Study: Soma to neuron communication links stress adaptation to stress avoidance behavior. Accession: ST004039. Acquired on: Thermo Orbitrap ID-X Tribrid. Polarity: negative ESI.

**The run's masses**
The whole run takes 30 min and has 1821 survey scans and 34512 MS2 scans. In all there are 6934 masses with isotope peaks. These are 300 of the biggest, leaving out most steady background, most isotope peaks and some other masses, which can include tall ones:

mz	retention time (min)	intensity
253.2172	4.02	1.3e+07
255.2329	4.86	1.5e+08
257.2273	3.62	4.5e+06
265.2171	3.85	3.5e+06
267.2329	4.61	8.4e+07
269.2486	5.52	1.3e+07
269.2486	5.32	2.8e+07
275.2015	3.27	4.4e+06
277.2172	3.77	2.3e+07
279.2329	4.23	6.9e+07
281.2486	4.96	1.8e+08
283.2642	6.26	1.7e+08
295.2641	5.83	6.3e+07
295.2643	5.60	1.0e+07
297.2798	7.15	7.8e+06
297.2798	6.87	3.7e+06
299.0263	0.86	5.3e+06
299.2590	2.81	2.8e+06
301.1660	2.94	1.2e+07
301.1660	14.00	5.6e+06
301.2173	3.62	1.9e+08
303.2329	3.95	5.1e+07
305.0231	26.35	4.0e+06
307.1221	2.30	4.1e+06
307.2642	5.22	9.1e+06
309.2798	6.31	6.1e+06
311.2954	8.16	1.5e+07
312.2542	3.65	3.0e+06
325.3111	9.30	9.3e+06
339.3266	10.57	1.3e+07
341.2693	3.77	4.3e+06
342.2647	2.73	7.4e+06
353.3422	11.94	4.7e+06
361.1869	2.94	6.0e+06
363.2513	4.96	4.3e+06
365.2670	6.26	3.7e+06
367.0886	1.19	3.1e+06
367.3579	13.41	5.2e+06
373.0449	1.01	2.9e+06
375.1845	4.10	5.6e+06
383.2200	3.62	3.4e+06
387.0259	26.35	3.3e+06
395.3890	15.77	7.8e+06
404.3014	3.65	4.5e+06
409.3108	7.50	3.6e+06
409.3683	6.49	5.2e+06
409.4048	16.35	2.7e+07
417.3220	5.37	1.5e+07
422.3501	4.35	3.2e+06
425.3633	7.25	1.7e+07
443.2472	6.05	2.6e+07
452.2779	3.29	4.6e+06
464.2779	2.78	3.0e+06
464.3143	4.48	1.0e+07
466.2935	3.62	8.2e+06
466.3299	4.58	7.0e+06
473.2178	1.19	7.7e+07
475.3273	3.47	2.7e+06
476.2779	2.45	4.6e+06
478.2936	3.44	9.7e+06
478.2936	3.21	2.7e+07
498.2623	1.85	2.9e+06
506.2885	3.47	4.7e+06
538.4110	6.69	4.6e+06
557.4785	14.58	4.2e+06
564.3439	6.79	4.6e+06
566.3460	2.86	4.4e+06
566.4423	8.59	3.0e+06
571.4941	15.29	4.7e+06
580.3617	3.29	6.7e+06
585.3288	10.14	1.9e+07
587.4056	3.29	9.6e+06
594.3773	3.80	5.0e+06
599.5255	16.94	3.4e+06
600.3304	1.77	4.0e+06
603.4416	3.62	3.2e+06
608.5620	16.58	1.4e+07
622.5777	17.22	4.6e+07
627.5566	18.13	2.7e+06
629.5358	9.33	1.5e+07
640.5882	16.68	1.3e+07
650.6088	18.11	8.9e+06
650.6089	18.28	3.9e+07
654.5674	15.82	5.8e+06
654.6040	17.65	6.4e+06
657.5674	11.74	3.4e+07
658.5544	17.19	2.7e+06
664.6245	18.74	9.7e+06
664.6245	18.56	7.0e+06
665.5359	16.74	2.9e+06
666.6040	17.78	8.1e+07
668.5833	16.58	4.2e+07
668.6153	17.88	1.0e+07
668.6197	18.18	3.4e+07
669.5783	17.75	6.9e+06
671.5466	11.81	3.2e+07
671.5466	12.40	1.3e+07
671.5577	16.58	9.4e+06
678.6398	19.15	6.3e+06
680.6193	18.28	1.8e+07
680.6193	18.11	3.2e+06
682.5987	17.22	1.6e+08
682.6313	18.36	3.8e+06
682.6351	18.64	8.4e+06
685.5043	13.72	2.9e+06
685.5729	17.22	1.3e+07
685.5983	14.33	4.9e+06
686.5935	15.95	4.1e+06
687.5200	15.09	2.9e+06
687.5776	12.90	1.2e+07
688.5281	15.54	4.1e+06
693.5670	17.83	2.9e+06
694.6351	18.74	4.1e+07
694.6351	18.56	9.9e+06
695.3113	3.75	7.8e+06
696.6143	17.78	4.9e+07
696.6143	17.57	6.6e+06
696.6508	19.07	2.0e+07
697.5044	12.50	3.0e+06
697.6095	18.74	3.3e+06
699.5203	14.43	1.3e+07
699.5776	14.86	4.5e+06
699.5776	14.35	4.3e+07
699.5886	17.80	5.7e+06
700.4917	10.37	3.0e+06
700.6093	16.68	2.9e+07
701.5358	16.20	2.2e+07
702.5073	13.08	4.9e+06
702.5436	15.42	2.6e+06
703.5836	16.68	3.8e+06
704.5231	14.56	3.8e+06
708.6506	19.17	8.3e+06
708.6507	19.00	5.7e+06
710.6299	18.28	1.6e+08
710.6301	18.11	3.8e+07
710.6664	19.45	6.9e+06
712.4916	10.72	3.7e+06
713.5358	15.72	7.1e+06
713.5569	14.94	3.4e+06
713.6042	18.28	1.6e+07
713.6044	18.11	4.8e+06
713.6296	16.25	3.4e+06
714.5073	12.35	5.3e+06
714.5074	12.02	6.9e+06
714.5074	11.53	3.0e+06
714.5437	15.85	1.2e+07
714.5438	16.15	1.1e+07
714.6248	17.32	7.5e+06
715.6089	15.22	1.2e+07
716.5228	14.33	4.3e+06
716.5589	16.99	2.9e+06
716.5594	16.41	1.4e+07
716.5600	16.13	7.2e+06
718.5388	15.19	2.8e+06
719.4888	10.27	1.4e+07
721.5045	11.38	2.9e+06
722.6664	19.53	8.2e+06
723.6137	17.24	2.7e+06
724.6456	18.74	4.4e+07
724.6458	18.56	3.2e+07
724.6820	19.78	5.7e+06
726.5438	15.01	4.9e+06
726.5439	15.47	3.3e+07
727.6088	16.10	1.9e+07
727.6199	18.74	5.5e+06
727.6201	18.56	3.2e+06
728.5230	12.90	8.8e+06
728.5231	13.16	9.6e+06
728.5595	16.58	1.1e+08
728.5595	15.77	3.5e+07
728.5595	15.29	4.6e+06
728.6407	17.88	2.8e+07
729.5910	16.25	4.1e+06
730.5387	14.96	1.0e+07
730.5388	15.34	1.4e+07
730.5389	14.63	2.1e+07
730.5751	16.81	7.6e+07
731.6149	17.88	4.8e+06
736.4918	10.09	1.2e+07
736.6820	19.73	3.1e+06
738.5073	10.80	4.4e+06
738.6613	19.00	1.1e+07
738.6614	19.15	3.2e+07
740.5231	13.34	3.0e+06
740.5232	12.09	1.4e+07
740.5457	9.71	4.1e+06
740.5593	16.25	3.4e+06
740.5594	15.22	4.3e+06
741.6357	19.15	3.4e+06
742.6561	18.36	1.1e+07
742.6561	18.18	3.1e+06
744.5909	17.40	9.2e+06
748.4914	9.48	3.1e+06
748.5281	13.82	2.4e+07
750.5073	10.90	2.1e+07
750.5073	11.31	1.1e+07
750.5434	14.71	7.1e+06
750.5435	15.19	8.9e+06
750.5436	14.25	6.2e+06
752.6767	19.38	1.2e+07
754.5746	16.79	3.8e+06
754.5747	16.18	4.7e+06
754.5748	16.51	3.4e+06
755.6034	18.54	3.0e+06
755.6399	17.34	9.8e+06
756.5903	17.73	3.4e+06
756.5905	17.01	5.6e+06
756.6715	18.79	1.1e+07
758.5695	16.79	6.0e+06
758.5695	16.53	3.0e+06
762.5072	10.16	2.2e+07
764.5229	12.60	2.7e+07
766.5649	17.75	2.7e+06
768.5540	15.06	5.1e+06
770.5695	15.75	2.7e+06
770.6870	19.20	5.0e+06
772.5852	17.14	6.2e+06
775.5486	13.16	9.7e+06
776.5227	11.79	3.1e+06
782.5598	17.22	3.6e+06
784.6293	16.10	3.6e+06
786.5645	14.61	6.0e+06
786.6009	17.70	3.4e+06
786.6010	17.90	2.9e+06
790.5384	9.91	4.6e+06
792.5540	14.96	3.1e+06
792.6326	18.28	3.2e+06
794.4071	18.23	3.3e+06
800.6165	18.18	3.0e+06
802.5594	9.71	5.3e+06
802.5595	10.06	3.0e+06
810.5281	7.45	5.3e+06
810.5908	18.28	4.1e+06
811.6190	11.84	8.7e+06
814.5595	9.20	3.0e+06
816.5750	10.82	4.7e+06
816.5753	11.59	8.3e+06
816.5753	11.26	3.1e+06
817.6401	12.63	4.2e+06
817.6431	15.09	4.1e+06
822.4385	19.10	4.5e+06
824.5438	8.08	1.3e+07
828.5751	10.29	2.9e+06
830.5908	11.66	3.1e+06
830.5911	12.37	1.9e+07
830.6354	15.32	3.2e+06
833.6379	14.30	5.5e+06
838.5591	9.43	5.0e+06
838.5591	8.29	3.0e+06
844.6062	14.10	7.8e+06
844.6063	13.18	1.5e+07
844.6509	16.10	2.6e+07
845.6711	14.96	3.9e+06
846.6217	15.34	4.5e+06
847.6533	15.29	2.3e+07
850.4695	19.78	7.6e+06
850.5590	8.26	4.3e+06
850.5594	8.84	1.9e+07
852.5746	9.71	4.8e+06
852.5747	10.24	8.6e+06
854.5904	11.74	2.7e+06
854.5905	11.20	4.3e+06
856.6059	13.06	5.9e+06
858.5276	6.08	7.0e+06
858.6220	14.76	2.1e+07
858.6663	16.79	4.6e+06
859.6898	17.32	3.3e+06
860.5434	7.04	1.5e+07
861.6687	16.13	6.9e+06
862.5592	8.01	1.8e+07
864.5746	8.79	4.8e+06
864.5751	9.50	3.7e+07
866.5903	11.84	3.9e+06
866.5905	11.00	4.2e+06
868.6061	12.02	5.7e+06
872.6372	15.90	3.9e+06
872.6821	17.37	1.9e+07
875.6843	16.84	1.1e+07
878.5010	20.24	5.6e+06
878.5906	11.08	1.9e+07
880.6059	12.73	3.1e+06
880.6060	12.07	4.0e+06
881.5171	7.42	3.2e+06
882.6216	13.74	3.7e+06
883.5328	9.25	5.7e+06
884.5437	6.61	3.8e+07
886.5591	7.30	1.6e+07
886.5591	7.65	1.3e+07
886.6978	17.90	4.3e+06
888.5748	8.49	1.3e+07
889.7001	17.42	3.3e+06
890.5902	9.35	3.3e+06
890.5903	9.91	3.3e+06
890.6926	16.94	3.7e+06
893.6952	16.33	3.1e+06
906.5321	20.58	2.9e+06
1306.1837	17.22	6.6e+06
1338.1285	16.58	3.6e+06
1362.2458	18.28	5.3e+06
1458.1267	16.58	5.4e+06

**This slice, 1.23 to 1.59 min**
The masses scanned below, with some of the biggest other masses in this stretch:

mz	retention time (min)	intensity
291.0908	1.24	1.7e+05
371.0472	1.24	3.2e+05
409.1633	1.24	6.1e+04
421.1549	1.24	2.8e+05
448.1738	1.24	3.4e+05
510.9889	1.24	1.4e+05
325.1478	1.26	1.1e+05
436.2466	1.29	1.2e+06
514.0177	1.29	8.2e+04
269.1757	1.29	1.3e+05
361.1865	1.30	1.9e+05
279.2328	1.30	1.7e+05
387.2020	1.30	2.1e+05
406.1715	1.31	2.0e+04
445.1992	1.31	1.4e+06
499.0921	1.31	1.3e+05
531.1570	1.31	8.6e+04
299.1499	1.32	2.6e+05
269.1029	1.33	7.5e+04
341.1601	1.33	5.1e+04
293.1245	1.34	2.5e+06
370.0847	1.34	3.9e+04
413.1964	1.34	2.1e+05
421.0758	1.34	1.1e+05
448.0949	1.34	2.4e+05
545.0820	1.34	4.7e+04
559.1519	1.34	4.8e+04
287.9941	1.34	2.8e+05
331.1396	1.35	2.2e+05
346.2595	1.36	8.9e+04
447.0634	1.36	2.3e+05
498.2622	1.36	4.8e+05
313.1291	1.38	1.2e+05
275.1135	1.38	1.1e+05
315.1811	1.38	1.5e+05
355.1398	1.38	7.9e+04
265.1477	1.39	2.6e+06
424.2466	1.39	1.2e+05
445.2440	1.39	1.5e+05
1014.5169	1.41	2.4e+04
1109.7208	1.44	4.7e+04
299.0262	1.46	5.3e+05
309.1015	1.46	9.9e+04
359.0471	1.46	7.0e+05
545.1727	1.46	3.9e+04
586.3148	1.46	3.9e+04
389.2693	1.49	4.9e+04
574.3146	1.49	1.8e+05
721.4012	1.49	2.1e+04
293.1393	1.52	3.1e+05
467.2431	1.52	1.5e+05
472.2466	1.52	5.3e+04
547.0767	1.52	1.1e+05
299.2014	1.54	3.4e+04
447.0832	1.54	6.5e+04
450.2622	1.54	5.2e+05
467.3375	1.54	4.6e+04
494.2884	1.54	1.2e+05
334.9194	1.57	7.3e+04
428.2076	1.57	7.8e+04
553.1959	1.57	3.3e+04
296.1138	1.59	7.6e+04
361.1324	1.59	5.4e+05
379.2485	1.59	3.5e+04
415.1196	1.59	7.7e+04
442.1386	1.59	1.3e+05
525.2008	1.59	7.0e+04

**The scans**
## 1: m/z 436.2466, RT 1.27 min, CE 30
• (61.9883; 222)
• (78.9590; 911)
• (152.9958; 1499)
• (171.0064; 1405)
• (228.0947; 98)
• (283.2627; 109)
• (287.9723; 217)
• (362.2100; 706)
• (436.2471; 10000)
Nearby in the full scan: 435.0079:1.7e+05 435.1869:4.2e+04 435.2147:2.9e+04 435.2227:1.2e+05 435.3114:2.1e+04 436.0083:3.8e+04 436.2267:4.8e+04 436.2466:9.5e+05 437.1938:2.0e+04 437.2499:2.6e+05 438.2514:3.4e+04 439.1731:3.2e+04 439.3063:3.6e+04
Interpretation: Tentative composition C20H39NO7P-. Class: Glycerophospholipids.
Annotated peaks: 436.2471: precursor; 362.2100: C17H33NO5P- (loss of C3H6O2); 171.0064: C3H8O6P-; 152.9958: C3H6O5P-; 78.9590: O3P-

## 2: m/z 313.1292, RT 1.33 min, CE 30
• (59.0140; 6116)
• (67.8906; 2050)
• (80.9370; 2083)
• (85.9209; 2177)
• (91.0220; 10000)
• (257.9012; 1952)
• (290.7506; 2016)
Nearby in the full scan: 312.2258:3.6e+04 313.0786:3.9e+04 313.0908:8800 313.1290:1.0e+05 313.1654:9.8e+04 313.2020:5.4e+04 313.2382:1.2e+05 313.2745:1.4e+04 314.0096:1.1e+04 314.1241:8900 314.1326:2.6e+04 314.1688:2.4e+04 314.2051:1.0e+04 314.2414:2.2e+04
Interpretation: Tentative composition C15H21O7-. A better scan would help confirm this. The spectrum may be mixed.

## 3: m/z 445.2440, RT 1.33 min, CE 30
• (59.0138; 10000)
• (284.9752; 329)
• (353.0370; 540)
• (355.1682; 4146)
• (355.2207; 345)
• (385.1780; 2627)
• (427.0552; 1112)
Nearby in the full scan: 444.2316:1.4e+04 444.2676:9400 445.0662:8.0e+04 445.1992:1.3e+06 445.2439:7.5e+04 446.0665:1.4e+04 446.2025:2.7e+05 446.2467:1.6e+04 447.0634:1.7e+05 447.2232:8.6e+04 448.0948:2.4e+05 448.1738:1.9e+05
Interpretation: Tentative composition C22H37O9-. Another ion of the same compound would help confirm this. The spectrum may be mixed.
Annotated peaks: 59.0138: C2H3O2-

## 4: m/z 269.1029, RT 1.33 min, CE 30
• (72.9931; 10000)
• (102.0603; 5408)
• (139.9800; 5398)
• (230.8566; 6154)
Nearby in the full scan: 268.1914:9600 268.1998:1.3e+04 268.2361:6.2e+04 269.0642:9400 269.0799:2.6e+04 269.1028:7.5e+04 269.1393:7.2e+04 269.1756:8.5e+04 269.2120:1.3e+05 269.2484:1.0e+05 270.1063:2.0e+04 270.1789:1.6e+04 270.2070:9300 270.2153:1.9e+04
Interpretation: Tentative composition C13H17O6-. Another ion of the same compound would help confirm this. The spectrum may be mixed.

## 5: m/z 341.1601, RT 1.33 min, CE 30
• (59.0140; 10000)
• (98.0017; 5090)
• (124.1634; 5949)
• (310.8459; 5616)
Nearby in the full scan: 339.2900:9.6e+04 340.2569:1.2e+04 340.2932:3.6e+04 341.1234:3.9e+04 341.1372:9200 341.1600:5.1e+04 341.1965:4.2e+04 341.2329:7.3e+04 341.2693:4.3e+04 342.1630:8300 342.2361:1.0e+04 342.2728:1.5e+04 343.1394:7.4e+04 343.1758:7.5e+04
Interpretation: Tentative composition C17H25O7-. The spectrum may be mixed.
Annotated peaks: 98.0017: C4H2O3-•; 59.0140: C2H3O2-

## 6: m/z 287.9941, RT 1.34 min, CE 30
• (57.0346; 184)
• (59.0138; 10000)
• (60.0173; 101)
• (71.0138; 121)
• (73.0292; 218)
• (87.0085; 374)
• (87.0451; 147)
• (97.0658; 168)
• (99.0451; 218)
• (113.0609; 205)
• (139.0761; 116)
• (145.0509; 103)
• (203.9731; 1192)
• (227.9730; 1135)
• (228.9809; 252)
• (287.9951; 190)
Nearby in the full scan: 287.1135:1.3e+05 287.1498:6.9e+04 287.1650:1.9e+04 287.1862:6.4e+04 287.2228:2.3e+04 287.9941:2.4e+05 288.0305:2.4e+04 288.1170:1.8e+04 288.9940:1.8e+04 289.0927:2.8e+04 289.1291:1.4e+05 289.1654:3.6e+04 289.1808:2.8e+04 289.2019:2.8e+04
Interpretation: Precursor loses C2H4O2 to 227.9730. Candidate ion formulas, none certain: C8H8N3O5P2- 0.40; C10H8Cl2N3O3- 0.20. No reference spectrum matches.

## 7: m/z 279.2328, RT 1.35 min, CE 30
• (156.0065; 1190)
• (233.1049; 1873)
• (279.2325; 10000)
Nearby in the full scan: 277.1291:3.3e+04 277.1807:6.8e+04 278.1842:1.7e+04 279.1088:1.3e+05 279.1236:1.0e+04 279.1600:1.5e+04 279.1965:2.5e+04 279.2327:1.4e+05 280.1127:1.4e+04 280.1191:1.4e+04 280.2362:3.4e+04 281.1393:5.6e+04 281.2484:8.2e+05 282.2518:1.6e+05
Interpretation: Ion formula C18H31O2-; adduct and structure open. A better scan would help confirm this. The spectrum may be mixed.

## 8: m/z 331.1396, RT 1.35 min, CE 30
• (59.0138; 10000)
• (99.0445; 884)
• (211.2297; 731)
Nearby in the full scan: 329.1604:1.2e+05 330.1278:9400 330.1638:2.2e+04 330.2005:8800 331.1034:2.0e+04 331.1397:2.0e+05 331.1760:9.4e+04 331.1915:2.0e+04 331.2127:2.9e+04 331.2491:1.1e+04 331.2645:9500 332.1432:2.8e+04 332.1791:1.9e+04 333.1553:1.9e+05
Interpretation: Ion formula C15H23O8-; adduct and structure open.
Annotated peaks: 99.0445: C5H7O2-; 59.0138: C2H3O2-

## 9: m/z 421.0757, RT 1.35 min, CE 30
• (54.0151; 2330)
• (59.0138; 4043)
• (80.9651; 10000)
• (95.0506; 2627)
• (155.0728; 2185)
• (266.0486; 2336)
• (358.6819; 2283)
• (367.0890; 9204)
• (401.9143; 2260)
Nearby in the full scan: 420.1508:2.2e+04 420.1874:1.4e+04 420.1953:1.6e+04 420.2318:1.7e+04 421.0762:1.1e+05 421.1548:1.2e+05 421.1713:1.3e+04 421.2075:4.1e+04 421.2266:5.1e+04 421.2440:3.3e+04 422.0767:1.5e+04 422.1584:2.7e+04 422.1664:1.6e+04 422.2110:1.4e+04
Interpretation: Candidate ion formulas, none certain: C14H26ClO8S2- 0.27. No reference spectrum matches. The spectrum may be mixed.

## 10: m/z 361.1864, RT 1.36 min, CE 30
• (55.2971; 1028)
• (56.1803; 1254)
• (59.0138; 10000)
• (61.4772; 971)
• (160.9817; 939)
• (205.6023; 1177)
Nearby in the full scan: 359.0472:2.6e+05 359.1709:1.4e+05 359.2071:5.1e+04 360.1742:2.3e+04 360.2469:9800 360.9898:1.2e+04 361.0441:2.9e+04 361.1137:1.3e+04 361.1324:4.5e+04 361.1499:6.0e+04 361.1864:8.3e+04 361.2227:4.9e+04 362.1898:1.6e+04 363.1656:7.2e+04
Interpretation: Ion formula C17H29O8-; adduct and structure open. A better scan would help confirm this. The spectrum may be mixed.
Annotated peaks: 59.0138: C2H3O2-

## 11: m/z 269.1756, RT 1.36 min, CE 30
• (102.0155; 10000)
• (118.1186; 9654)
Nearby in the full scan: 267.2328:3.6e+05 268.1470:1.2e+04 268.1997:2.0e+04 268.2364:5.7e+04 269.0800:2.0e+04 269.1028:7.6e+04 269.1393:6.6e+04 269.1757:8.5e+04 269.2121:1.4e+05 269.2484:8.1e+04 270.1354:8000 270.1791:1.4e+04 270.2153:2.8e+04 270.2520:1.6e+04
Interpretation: Tentative composition C15H25O4-. A better scan would help confirm this. The spectrum may be mixed.

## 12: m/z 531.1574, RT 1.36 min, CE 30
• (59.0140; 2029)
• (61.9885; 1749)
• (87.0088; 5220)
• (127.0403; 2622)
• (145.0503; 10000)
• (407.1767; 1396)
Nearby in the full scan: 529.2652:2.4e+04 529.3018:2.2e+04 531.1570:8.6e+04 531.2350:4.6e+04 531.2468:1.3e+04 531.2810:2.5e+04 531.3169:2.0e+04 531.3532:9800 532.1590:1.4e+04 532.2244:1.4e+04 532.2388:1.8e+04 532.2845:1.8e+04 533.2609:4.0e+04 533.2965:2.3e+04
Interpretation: No confident formula. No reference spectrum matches. The spectrum may be mixed.

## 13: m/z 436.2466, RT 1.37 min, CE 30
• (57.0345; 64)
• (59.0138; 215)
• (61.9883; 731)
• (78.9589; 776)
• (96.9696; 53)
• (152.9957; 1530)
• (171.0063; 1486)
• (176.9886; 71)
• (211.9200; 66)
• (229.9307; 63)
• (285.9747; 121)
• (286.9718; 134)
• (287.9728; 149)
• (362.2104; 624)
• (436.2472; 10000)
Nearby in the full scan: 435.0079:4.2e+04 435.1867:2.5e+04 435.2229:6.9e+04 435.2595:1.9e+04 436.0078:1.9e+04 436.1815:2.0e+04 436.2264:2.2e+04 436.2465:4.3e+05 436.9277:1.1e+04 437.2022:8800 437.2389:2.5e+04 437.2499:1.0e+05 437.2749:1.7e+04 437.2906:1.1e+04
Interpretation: Tentative composition C20H39NO7P-. Class: Glycerophospholipids.
Annotated peaks: 436.2472: precursor; 362.2104: C17H33NO5P- (loss of C3H6O2); 171.0063: C3H8O6P-; 152.9957: C3H6O5P-; 78.9589: O3P-; 59.0138: C2H3O2-; 57.0345: C3H5O-

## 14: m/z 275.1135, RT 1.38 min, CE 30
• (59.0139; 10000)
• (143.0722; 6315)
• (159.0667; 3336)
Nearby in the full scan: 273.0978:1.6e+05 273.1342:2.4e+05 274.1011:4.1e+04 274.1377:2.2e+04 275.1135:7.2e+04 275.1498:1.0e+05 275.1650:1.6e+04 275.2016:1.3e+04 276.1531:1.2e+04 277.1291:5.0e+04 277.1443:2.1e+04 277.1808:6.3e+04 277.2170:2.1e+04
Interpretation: Likely formula C12H20O7 ([M-H]-, ion C12H19O7-). The spectrum may be mixed.
Annotated peaks: 159.0667: C7H11O4-; 143.0722: C7H11O3-; 59.0139: C2H3O2-

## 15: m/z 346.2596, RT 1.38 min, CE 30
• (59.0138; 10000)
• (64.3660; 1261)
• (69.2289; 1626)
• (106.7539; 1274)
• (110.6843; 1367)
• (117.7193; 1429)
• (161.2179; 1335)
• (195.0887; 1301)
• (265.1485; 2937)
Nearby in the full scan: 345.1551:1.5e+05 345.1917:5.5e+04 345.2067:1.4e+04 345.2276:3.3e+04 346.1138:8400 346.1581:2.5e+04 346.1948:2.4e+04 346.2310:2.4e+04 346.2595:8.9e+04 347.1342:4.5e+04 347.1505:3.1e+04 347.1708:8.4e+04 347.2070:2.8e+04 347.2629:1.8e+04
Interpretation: Ion formula C18H36NO5-; adduct and structure open. Much of the strong signal is not assigned to this ion.

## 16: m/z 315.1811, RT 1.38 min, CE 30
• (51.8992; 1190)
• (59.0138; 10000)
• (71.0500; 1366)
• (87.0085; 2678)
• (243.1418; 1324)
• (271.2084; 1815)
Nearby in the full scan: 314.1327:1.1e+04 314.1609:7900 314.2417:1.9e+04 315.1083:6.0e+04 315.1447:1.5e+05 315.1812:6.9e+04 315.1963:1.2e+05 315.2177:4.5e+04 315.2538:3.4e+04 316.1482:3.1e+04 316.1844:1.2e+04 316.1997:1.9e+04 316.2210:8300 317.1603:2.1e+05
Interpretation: Ion formula C16H27O6-; adduct and structure open.
Annotated peaks: 87.0085: C3H3O3-; 71.0500: C4H7O-; 59.0138: C2H3O2-

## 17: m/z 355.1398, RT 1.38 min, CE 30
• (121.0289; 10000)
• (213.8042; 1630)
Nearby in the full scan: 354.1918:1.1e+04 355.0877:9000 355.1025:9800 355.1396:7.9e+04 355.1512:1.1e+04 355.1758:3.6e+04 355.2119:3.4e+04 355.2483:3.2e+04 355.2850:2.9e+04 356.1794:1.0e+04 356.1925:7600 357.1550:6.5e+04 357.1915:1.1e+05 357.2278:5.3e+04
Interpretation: Tentative composition C17H23O8-. A better scan would help confirm this. The spectrum may be mixed.
Annotated peaks: 121.0289: C7H5O2-

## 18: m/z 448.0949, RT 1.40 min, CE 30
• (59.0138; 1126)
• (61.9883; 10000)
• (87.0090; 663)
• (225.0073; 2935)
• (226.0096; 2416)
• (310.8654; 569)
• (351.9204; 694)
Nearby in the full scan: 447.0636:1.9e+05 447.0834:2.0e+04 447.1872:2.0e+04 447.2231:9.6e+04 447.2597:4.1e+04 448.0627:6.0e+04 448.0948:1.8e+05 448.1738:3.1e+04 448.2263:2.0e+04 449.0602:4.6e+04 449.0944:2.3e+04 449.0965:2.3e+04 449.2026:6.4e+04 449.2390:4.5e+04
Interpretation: The ion is best explained as C14H26NO11S2-.
Annotated peaks: 225.0073: C6H9O7S-; 87.0090: C3H3O3-; 59.0138: C2H3O2-

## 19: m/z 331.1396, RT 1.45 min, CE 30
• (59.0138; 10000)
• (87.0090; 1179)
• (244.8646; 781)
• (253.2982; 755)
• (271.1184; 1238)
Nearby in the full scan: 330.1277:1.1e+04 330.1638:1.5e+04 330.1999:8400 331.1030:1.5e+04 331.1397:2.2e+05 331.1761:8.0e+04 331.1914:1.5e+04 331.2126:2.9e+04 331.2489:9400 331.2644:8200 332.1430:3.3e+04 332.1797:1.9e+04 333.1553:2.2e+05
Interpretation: Ion formula C15H23O8-; adduct and structure open.
Annotated peaks: 271.1184: C13H19O6- (loss of C2H4O2); 87.0090: C3H3O3-; 59.0138: C2H3O2-

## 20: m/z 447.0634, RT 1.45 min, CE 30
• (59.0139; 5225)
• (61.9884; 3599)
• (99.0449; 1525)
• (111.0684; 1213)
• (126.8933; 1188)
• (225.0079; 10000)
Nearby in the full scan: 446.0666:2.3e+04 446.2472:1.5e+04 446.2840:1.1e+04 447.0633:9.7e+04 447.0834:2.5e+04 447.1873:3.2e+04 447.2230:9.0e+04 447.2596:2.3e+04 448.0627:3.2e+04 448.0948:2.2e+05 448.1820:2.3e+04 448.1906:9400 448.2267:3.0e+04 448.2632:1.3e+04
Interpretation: No confident formula. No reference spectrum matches. The spectrum may be mixed.

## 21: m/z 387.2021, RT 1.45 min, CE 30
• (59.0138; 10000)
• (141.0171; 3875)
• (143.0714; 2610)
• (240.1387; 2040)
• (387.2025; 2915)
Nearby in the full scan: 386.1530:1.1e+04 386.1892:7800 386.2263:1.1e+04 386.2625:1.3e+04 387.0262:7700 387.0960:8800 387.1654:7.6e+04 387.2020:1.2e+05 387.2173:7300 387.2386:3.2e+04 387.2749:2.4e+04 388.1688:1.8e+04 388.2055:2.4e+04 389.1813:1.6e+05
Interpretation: Tentative composition C19H31O8-. The spectrum may be mixed.
Annotated peaks: 387.2025: precursor; 143.0714: C7H11O3-; 59.0138: C2H3O2-

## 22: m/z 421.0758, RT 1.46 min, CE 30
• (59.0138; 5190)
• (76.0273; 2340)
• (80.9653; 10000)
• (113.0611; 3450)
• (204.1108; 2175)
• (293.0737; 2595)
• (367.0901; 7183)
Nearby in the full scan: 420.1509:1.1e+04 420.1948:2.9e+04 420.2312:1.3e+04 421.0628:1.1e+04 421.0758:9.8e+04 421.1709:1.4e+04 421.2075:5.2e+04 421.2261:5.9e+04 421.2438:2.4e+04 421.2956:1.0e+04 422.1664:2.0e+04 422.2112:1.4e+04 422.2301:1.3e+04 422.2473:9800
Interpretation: Candidate ion formulas, none certain: C14H26ClO8S2- 0.24. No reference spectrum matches. The spectrum may be mixed.

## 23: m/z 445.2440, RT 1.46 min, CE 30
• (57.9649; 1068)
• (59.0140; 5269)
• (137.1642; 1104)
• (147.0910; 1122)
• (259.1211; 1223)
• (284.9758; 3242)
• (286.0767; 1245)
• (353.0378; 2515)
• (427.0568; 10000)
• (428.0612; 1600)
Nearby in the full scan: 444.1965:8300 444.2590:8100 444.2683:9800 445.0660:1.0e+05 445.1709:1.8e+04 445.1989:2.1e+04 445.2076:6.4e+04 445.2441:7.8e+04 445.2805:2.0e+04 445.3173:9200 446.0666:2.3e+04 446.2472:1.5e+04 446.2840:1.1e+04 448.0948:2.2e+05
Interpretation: Tentative composition C22H37O9-. Another ion of the same compound would help confirm this. Much of the strong signal is not assigned to this ion. The spectrum may be mixed.

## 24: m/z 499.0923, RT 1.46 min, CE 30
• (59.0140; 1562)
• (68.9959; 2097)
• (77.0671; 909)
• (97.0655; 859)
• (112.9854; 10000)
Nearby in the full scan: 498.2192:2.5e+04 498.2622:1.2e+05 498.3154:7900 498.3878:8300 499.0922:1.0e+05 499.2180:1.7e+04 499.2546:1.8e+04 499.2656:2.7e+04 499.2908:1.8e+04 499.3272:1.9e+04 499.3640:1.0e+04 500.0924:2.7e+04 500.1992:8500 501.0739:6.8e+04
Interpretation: No confident formula. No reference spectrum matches. The spectrum may be mixed.

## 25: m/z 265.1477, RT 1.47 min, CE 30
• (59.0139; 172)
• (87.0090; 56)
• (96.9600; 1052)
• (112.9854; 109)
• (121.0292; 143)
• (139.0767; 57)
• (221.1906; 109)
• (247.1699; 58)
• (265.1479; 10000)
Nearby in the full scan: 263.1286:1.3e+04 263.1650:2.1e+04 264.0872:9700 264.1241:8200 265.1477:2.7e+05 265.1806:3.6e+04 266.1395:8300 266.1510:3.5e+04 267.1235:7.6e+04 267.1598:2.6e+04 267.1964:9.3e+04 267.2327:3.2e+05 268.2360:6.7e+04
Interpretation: Tentatively Dodecyl sulfate, CCCCCCCCCCCCOS(=O)(=O)O or a related isomer (C12H26O4S, [M-H]-). Class: Organic sulfuric acids and derivatives.
Annotated peaks: 265.1479: precursor; 139.0767: C8H11O2-; 96.9600: HO4S-; 87.0090: C3H3O3-; 59.0139: C2H3O2-

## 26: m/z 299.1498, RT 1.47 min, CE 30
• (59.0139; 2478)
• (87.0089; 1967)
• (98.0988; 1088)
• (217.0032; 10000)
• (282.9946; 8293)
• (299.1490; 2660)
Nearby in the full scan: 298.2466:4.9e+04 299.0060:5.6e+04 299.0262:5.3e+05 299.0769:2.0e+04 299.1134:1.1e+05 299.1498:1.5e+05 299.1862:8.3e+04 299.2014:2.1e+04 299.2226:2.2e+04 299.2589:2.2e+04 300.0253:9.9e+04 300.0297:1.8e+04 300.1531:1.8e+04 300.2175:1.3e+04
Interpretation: Ion formula C15H23O6-; adduct and structure open. Another ion of the same compound would help confirm this. The spectrum may be mixed.

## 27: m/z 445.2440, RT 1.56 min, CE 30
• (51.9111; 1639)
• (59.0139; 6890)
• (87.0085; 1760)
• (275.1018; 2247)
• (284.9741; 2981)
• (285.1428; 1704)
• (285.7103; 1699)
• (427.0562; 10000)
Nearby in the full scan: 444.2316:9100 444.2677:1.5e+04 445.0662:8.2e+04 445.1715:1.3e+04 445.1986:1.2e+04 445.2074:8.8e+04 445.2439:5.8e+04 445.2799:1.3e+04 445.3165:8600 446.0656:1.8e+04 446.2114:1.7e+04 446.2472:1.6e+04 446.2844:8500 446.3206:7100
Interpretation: Tentative composition C22H37O9-. Another ion of the same compound would help confirm this. Much of the strong signal is not assigned to this ion. The spectrum may be mixed.

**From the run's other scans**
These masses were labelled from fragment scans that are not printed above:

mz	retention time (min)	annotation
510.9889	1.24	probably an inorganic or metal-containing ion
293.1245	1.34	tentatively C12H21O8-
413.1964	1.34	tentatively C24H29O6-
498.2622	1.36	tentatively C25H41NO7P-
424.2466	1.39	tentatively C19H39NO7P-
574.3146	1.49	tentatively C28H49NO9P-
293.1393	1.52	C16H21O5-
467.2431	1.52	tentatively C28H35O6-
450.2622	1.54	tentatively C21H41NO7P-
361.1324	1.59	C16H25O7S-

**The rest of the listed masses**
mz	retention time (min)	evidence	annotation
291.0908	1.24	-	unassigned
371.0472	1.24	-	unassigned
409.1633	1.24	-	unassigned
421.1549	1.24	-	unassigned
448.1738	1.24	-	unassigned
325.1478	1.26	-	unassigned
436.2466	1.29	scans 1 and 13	tentatively C20H39NO7P-
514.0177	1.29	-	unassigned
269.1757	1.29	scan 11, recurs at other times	tentatively C15H25O4- (the spectrum may be mixed) (perhaps background, or a peak's tail)
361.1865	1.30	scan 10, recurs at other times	probably C17H29O8- (the spectrum may be mixed) (perhaps background, or a peak's tail)
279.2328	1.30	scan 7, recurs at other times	probably C18H31O2- (the spectrum may be mixed) (perhaps background, or a peak's tail)
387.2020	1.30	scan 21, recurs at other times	tentatively C19H31O8- (the spectrum may be mixed) (perhaps background, or a peak's tail)
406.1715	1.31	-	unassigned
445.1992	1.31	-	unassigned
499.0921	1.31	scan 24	unassigned
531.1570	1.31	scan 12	unassigned
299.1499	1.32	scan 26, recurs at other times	probably C15H23O6- (the spectrum may be mixed) (perhaps background, or a peak's tail)
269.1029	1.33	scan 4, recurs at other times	tentatively C13H17O6- (the spectrum may be mixed) (perhaps background, or a peak's tail)
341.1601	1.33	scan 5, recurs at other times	tentatively C17H25O7- (the spectrum may be mixed) (perhaps background, or a peak's tail)
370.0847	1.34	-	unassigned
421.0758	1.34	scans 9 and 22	unassigned
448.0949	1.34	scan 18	C14H26NO11S2-
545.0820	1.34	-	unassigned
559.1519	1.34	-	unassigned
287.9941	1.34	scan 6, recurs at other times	unassigned (perhaps background, or a peak's tail)
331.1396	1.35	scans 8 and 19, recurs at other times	C15H23O8- (perhaps background, or a peak's tail)
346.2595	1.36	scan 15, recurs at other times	probably C18H36NO5- (the spectrum may be mixed) (perhaps background, or a peak's tail)
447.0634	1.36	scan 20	unassigned
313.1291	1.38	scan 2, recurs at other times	tentatively C15H21O7- (the spectrum may be mixed) (perhaps background, or a peak's tail)
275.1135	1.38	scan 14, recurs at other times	probably C12H20O7 [M-H]- (the spectrum may be mixed) (perhaps background, or a peak's tail)
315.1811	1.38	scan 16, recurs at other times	C16H27O6- (perhaps background, or a peak's tail)
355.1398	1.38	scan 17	tentatively C17H23O8- (the spectrum may be mixed)
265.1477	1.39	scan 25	tentatively Dodecyl sulfate or an isomer, C12H26O4S [M-H]-, usually a lab contaminant
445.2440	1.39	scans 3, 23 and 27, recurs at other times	tentatively C22H37O9- (the spectrum may be mixed) (perhaps background, or a peak's tail)
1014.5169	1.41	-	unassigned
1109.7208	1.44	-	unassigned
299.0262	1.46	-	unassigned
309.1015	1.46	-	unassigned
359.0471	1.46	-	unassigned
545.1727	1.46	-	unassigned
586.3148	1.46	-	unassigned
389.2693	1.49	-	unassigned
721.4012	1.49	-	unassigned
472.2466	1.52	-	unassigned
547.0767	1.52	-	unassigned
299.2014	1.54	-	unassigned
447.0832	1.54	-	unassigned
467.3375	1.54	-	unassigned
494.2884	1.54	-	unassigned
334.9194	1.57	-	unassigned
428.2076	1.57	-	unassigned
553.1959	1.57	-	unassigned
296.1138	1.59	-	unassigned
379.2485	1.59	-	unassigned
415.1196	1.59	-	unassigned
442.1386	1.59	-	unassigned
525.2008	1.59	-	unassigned